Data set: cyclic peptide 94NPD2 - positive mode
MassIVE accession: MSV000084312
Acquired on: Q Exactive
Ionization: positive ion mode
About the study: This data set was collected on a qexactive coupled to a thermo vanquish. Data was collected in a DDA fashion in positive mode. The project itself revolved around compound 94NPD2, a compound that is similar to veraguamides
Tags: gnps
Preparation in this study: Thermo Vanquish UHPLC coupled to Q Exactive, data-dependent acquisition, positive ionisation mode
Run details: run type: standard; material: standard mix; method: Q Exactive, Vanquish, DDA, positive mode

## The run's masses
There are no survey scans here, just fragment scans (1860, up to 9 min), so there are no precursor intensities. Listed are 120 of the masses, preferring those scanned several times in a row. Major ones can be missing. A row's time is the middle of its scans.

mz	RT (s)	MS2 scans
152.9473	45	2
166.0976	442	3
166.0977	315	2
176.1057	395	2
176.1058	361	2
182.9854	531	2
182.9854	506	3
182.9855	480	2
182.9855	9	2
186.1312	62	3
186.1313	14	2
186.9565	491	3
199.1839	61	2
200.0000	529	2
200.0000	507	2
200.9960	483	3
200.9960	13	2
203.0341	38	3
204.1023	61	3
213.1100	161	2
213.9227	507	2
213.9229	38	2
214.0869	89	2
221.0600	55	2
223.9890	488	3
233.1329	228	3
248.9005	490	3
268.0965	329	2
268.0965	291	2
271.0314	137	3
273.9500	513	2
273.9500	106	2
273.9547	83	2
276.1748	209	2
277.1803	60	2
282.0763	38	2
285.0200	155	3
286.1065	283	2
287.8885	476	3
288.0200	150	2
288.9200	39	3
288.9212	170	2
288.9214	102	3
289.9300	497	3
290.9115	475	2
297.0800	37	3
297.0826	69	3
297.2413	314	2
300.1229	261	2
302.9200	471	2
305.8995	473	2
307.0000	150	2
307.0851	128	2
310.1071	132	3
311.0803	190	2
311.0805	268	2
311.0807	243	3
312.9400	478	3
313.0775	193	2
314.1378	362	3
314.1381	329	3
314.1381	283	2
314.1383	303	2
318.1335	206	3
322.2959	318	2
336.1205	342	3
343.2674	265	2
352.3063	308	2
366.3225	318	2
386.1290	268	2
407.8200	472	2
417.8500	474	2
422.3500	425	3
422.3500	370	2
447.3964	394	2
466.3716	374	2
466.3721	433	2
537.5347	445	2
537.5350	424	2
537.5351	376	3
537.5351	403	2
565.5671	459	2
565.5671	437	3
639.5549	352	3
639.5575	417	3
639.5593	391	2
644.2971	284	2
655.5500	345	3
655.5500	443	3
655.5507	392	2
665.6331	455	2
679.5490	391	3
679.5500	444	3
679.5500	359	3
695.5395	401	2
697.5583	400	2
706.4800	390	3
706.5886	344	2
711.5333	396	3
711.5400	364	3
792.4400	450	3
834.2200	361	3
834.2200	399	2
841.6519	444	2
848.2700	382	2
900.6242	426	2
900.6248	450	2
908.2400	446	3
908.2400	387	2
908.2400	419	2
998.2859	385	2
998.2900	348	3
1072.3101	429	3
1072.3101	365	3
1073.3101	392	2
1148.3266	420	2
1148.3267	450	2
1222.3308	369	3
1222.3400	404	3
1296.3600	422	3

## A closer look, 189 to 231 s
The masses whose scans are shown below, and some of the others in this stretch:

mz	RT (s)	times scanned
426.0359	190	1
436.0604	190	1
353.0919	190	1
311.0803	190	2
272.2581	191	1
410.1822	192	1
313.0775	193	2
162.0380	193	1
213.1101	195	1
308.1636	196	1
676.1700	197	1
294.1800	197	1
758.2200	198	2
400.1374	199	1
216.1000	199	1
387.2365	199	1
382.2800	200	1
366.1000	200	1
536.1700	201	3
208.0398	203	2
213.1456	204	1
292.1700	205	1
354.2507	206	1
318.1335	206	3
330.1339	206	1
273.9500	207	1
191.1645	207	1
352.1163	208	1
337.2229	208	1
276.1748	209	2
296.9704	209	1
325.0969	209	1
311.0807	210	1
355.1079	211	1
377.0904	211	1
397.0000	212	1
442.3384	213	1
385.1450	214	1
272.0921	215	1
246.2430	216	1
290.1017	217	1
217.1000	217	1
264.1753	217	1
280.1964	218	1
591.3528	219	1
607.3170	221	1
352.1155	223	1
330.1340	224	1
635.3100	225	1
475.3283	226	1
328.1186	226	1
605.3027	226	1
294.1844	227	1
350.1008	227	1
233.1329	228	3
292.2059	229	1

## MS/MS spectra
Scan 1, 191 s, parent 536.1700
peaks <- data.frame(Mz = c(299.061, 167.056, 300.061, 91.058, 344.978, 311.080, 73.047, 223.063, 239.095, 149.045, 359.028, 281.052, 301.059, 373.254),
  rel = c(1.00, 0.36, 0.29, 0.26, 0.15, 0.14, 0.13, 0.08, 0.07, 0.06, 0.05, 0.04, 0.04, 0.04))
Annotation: Likely siloxane background ion.

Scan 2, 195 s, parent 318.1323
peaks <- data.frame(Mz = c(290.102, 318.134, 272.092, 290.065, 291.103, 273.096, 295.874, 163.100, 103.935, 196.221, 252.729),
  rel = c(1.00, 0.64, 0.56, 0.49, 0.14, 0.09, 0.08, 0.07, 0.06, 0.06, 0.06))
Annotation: Peaks explained: 290.102 C15H16NO5+, 272.092 C15H14NO4+. Likely formula C17H19NO5 ([M+H]+, ion C17H20NO5+).

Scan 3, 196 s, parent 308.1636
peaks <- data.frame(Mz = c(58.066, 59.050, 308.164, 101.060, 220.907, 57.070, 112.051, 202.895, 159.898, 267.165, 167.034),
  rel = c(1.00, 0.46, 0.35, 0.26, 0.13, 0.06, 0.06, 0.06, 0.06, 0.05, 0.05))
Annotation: Ion formula probably C20H22NO2+.

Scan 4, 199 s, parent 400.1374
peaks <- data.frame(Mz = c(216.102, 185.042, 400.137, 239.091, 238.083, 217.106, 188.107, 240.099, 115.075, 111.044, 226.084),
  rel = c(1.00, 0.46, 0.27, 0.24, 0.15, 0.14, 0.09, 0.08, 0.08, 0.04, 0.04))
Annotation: Neutral losses: C6H10O5 to 238.083. Fragments: 239.091 C12H15O5+, 238.083 C13H13NNaO2+, 216.102 C13H14NO2+, 185.042 C6H10NaO5+. Likely formula C19H23NO7 ([M+Na]+, ion C19H23NNaO7+).

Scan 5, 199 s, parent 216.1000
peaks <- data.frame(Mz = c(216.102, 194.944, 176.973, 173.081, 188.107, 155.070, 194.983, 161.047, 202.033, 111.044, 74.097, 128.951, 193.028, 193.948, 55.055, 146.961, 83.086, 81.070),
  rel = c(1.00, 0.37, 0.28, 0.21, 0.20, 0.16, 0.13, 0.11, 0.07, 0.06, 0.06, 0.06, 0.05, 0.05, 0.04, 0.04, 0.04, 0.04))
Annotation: Fragments with one fitting formula: 83.086 C6H11+, 81.070 C6H9+, 74.097 C4H12N+, 55.055 C4H7+. No formula scored well. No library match.

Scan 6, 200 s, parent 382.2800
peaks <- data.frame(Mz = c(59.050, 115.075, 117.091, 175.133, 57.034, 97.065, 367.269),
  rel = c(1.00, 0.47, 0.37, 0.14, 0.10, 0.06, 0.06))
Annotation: Likely formula C18H36O7 ([M+NH4]+, ion C18H40NO7+). Likely class: Organooxygen compounds.

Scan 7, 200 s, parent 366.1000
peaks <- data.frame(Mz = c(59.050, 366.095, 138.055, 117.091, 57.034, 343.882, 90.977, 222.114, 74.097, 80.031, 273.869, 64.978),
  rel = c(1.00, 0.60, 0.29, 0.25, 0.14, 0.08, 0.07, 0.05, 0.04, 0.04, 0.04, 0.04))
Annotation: Fragments with one fitting formula: 59.050 C3H7O+, 57.034 C3H5O+. Ranked ion formulas (unconfirmed): C17H20NO6S+ 0.49. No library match.

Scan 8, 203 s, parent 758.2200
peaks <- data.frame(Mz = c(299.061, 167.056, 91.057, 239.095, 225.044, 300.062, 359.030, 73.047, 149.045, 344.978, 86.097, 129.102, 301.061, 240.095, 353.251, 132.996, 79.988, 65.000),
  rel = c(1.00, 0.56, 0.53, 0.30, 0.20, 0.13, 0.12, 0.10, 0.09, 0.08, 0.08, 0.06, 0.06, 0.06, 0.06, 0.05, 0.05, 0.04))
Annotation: Likely siloxane background ion.

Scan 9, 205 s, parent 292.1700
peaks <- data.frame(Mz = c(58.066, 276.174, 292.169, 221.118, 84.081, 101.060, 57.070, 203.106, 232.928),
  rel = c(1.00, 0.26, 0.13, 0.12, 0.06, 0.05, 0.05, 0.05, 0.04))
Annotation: Likely formula C20H21NO ([M+H]+, ion C20H22NO+).
Structure candidates for C20H21NO [M+H]+, most likely first:
Cotriptyline, CN(C)CC(=O)C=C1c2ccccc2CCc2ccccc21: 29%
none of these: 71%

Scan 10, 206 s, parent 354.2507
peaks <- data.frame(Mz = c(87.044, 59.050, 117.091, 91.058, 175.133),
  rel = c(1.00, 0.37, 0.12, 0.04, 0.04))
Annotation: Fragments: 175.133 C9H19O3+, 117.091 C6H13O2+, 87.044 C4H7O2+, 59.050 C3H7O+. Likely formula C16H32O7 ([M+NH4]+, ion C16H36NO7+).
Structure candidates for C16H32O7 [M+NH4]+, most likely first:
CC(O)COC(C)COC(C)COC(C)COC(C)COC=O (in silico): 11%
CC(COC(C)COC(C)COC(C)COC(C)CO)OC=O (in silico): 5%
none of these: 84%

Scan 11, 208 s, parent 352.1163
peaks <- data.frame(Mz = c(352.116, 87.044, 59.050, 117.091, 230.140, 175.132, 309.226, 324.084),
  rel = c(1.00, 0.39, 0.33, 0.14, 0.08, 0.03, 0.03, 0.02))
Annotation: Likely formula C18H19NO5 ([M+Na]+, ion C18H19NNaO5+). This ion alone may not settle the call.

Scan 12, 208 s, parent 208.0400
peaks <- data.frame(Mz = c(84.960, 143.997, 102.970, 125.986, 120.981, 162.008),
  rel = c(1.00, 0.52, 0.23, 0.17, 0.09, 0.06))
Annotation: Likely calcium adduct ion: CaC7H10N3O2+.

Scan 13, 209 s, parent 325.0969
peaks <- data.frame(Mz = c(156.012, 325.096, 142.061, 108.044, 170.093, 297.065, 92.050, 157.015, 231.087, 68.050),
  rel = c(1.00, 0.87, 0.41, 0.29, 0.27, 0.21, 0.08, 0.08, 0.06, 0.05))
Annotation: Fragments: 170.093 C7H12N3O2+, 156.012 C6H6NO2S+, 142.061 C5H8N3O2+, 108.044 C6H6NO+, 92.050 C6H6N+, 68.050 C4H6N+. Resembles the [M+H]+ spectrum of sulfacytine (CCn1ccc(NS(=O)(=O)c2ccc(N)cc2)nc1=O, m/z 295.0859); the precursor differs by +CH2O. That gives C13H16N4O4S ([M+H]+). Treat the relationship as a lead only.

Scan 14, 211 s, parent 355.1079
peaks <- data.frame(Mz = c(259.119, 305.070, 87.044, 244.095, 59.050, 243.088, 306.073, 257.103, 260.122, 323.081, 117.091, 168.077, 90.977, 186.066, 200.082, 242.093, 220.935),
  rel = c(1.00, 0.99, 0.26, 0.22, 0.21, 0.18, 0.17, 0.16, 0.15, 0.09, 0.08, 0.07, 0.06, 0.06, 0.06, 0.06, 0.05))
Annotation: Likely formula C14H18N4O5S ([M+H]+, ion C14H19N4O5S+).

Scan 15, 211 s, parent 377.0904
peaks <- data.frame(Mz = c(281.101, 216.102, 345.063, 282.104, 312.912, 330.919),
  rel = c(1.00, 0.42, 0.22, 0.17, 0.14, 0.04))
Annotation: Comes out with scan 14, and the two masses fit one molecule, C14H18N4O5S, as [M+H]+ there and [M+Na]+ here. So this ion is probably C14H18N4NaO5S+.

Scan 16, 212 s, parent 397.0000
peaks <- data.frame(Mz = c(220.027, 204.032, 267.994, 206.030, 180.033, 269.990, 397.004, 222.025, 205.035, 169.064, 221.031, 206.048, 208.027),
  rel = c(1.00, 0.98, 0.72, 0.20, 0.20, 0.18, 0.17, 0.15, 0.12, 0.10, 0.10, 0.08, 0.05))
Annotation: Likely formula C14H10Cl2N6O2S ([M+H]+, ion C14H11Cl2N6O2S+).

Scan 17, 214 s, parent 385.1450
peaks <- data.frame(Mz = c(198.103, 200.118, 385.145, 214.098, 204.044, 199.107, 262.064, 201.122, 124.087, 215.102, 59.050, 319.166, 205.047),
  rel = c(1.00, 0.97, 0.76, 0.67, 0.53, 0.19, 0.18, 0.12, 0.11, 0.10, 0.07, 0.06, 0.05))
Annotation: Likely formula C18H20N6O2S ([M+H]+, ion C18H21N6O2S+).
Structure candidates for C18H20N6O2S [M+H]+, most likely first:
Cc1cc(C)nc(Nc2ccc(S(=O)(=O)Nc3nc(C)cc(C)n3)cc2)n1 (in silico): 23%
none of these: 77%

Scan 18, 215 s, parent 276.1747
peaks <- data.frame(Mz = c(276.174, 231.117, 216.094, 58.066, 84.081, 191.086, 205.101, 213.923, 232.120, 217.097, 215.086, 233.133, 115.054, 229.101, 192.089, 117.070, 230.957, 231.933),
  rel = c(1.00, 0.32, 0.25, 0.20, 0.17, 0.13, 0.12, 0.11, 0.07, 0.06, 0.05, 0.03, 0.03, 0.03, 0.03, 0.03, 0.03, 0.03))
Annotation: Neutral losses: C2H7N to 231.117. Peaks explained: 231.117 C18H15+, 191.086 C15H11+, 84.081 C5H10N+, 58.066 C3H8N+. Likely cyclobenzaprine, CN(C)CCC=C1c2ccccc2C=Cc2ccccc21 (C20H21N, [M+H]+).
Structure candidates for C20H21N [M+H]+, most likely first:
cyclobenzaprine, CN(C)CCC=C1c2ccccc2C=Cc2ccccc21: 73%
none of these: 27%

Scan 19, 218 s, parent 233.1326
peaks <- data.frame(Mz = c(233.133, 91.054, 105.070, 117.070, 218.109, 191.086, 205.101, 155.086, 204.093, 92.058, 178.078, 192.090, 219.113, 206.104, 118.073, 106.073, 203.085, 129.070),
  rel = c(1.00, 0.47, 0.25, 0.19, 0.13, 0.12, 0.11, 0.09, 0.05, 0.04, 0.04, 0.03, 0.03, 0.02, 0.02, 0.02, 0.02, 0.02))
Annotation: Ion formula C18H17+; adduct and structure open.

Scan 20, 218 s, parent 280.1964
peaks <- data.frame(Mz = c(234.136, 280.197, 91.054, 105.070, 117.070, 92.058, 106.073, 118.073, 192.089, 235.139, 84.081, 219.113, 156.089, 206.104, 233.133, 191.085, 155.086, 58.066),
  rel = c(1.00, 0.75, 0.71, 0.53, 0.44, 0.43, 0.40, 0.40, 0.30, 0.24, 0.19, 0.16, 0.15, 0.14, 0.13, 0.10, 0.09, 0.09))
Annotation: Ion formula probably C20H24N+. What was isolated is the M+2 isotope of that ion.

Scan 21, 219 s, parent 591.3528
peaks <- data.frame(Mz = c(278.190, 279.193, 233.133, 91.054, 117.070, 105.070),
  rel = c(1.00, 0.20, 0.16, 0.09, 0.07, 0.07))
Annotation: Fragments with one fitting formula: 117.070 C9H9+, 105.070 C8H9+, 91.054 C7H7+. No formula scored well. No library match.

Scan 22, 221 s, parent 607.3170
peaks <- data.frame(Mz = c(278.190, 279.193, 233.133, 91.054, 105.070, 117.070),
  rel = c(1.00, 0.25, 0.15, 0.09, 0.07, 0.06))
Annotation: Fragments with one fitting formula: 117.070 C9H9+, 105.070 C8H9+, 91.054 C7H7+. No formula scored well. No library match.

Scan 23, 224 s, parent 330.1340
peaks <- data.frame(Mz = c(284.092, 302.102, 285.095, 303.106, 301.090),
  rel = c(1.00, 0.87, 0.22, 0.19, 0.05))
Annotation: Fragments: 302.102 C16H16NO5+, 284.092 C16H14NO4+. Likely formula C18H19NO5 ([M+H]+, ion C18H20NO5+).

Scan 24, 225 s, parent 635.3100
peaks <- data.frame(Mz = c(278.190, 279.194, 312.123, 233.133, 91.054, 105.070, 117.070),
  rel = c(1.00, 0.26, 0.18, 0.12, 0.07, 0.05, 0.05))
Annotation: Fragments with one fitting formula: 105.070 C8H9+, 91.054 C7H7+. No formula scored well. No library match.

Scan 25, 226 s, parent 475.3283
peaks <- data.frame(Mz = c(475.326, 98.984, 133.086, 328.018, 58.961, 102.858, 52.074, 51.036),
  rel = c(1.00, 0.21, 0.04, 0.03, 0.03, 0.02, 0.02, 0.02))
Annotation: Likely formula C24H44N4O4 ([M+Na]+, ion C24H44N4NaO4+). This ion alone may not settle the call.

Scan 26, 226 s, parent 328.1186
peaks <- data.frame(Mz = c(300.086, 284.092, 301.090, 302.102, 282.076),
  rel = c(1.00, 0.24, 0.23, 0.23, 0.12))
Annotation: Neutral losses: C2H4 to 300.086, C2H6O to 282.076. Ranked ion formulas (unconfirmed): C18H18NO5+ 0.67. If right, neutral C18H17NO5, [M+H]+. Under C18H18NO5+: assigned product ions: 302.102 C16H16NO5+, 300.086 C16H14NO5+, 284.092 C16H14NO4+, 282.076 C16H12NO4+. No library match.

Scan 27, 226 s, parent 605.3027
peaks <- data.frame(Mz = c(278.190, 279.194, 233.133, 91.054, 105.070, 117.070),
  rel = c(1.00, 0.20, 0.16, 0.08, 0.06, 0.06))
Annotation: Fragments with one fitting formula: 117.070 C9H9+, 105.070 C8H9+, 91.054 C7H7+. No formula scored well. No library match.

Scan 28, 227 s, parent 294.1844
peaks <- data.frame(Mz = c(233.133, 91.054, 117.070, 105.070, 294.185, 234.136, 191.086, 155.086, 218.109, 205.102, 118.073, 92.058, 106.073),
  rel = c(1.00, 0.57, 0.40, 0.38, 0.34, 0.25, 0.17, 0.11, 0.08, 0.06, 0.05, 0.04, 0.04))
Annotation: Fragments: 233.133 C18H17+, 91.054 C7H7+. Ion formula C20H24NO+; adduct and structure open. Likely class: Dibenzocycloheptenes.

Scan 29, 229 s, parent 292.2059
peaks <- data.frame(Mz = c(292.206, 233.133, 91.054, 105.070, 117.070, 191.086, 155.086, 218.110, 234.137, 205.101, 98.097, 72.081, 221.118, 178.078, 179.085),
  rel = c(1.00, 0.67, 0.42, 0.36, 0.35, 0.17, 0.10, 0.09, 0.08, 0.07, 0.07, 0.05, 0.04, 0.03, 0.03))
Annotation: Ion formula C21H26N+; adduct and structure open.

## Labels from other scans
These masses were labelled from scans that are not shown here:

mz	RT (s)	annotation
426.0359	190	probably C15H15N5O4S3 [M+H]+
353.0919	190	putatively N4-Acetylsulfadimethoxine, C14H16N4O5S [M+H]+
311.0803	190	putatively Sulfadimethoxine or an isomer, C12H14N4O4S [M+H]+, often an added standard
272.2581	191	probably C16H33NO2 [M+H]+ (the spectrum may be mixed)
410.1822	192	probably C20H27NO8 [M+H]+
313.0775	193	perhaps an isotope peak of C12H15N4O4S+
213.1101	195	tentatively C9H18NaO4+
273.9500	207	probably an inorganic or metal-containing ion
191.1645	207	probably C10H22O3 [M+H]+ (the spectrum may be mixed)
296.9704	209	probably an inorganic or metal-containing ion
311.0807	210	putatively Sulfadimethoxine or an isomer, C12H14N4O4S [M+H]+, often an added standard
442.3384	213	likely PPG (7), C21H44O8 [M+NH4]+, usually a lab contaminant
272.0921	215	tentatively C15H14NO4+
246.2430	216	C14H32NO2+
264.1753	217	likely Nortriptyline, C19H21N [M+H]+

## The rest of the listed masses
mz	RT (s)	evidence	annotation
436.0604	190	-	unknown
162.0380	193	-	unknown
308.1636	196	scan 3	tentatively C20H22NO2+
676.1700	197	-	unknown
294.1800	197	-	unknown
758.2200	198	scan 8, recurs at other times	probably a siloxane background ion (perhaps background, or a peak's tail)
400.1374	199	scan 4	probably C19H23NO7 [M+Na]+
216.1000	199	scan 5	unknown
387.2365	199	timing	probably [M+Na]+ of the molecule that gives 382.2800 (C18H36O7)
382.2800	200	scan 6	probably C18H36O7 [M+NH4]+
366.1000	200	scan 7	unknown
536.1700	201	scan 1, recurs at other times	probably a siloxane background ion (perhaps background, or a peak's tail)
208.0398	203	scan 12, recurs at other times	probably a calcium adduct ion (perhaps background, or a peak's tail)
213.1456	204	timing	probably [M+Na]+ of the molecule that gives 191.1645 (C10H22O3)
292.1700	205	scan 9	probably C20H21NO [M+H]+
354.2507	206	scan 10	probably C16H32O7 [M+NH4]+
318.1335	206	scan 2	probably C17H19NO5 [M+H]+
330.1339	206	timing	probably [M+H]+ of the molecule that gives 352.1163 (C18H19NO5)
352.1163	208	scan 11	probably C18H19NO5 [M+Na]+
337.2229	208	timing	probably [M+H]+ of the molecule that gives 354.2507 (C16H32O7)
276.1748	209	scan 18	likely cyclobenzaprine, C20H21N [M+H]+
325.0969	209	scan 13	probably C13H16N4O4S [M+H]+
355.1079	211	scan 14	probably C14H18N4O5S [M+H]+
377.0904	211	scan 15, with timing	probably [M+Na]+ of the molecule that gives 355.1079 (C14H18N4O5S)
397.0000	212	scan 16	probably C14H10Cl2N6O2S [M+H]+
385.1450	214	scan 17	probably C18H20N6O2S [M+H]+
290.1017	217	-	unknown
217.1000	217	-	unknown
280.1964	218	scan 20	perhaps an isotope peak of C20H24N+
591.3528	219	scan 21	unknown
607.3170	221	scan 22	unknown
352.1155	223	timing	probably [M+Na]+ of the molecule that gives 330.1340 (C18H19NO5)
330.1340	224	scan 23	probably C18H19NO5 [M+H]+
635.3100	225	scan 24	unknown
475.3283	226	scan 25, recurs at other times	probably C24H44N4O4 [M+Na]+ (perhaps background, or a peak's tail)
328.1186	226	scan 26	unknown
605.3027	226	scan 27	unknown
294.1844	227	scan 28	C20H24NO+
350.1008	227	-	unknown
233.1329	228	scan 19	C18H17+
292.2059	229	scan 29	C21H26N+

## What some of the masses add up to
- At 200 s, 2 masses probably come from one molecule, C18H36O7: 382.2800 [M+NH4]+ and 387.2365 [M+Na]+.
- At 206 s, 2 masses probably come from one molecule, C16H32O7: 354.2507 [M+NH4]+ and 337.2229 [M+H]+.
- At 207 s, 2 masses probably come from one molecule, C10H22O3: 191.1645 [M+H]+ and 213.1456 [M+Na]+.
- At 208 s, 2 masses probably come from one molecule, C18H19NO5: 352.1163 [M+Na]+ and 330.1339 [M+H]+.
- At 211 s, 2 masses probably come from one molecule, C14H18N4O5S: 355.1079 [M+H]+ and 377.0904 [M+Na]+.
- At 224 s, 2 masses probably come from one molecule, C18H19NO5: 330.1340 [M+H]+ and 352.1155 [M+Na]+.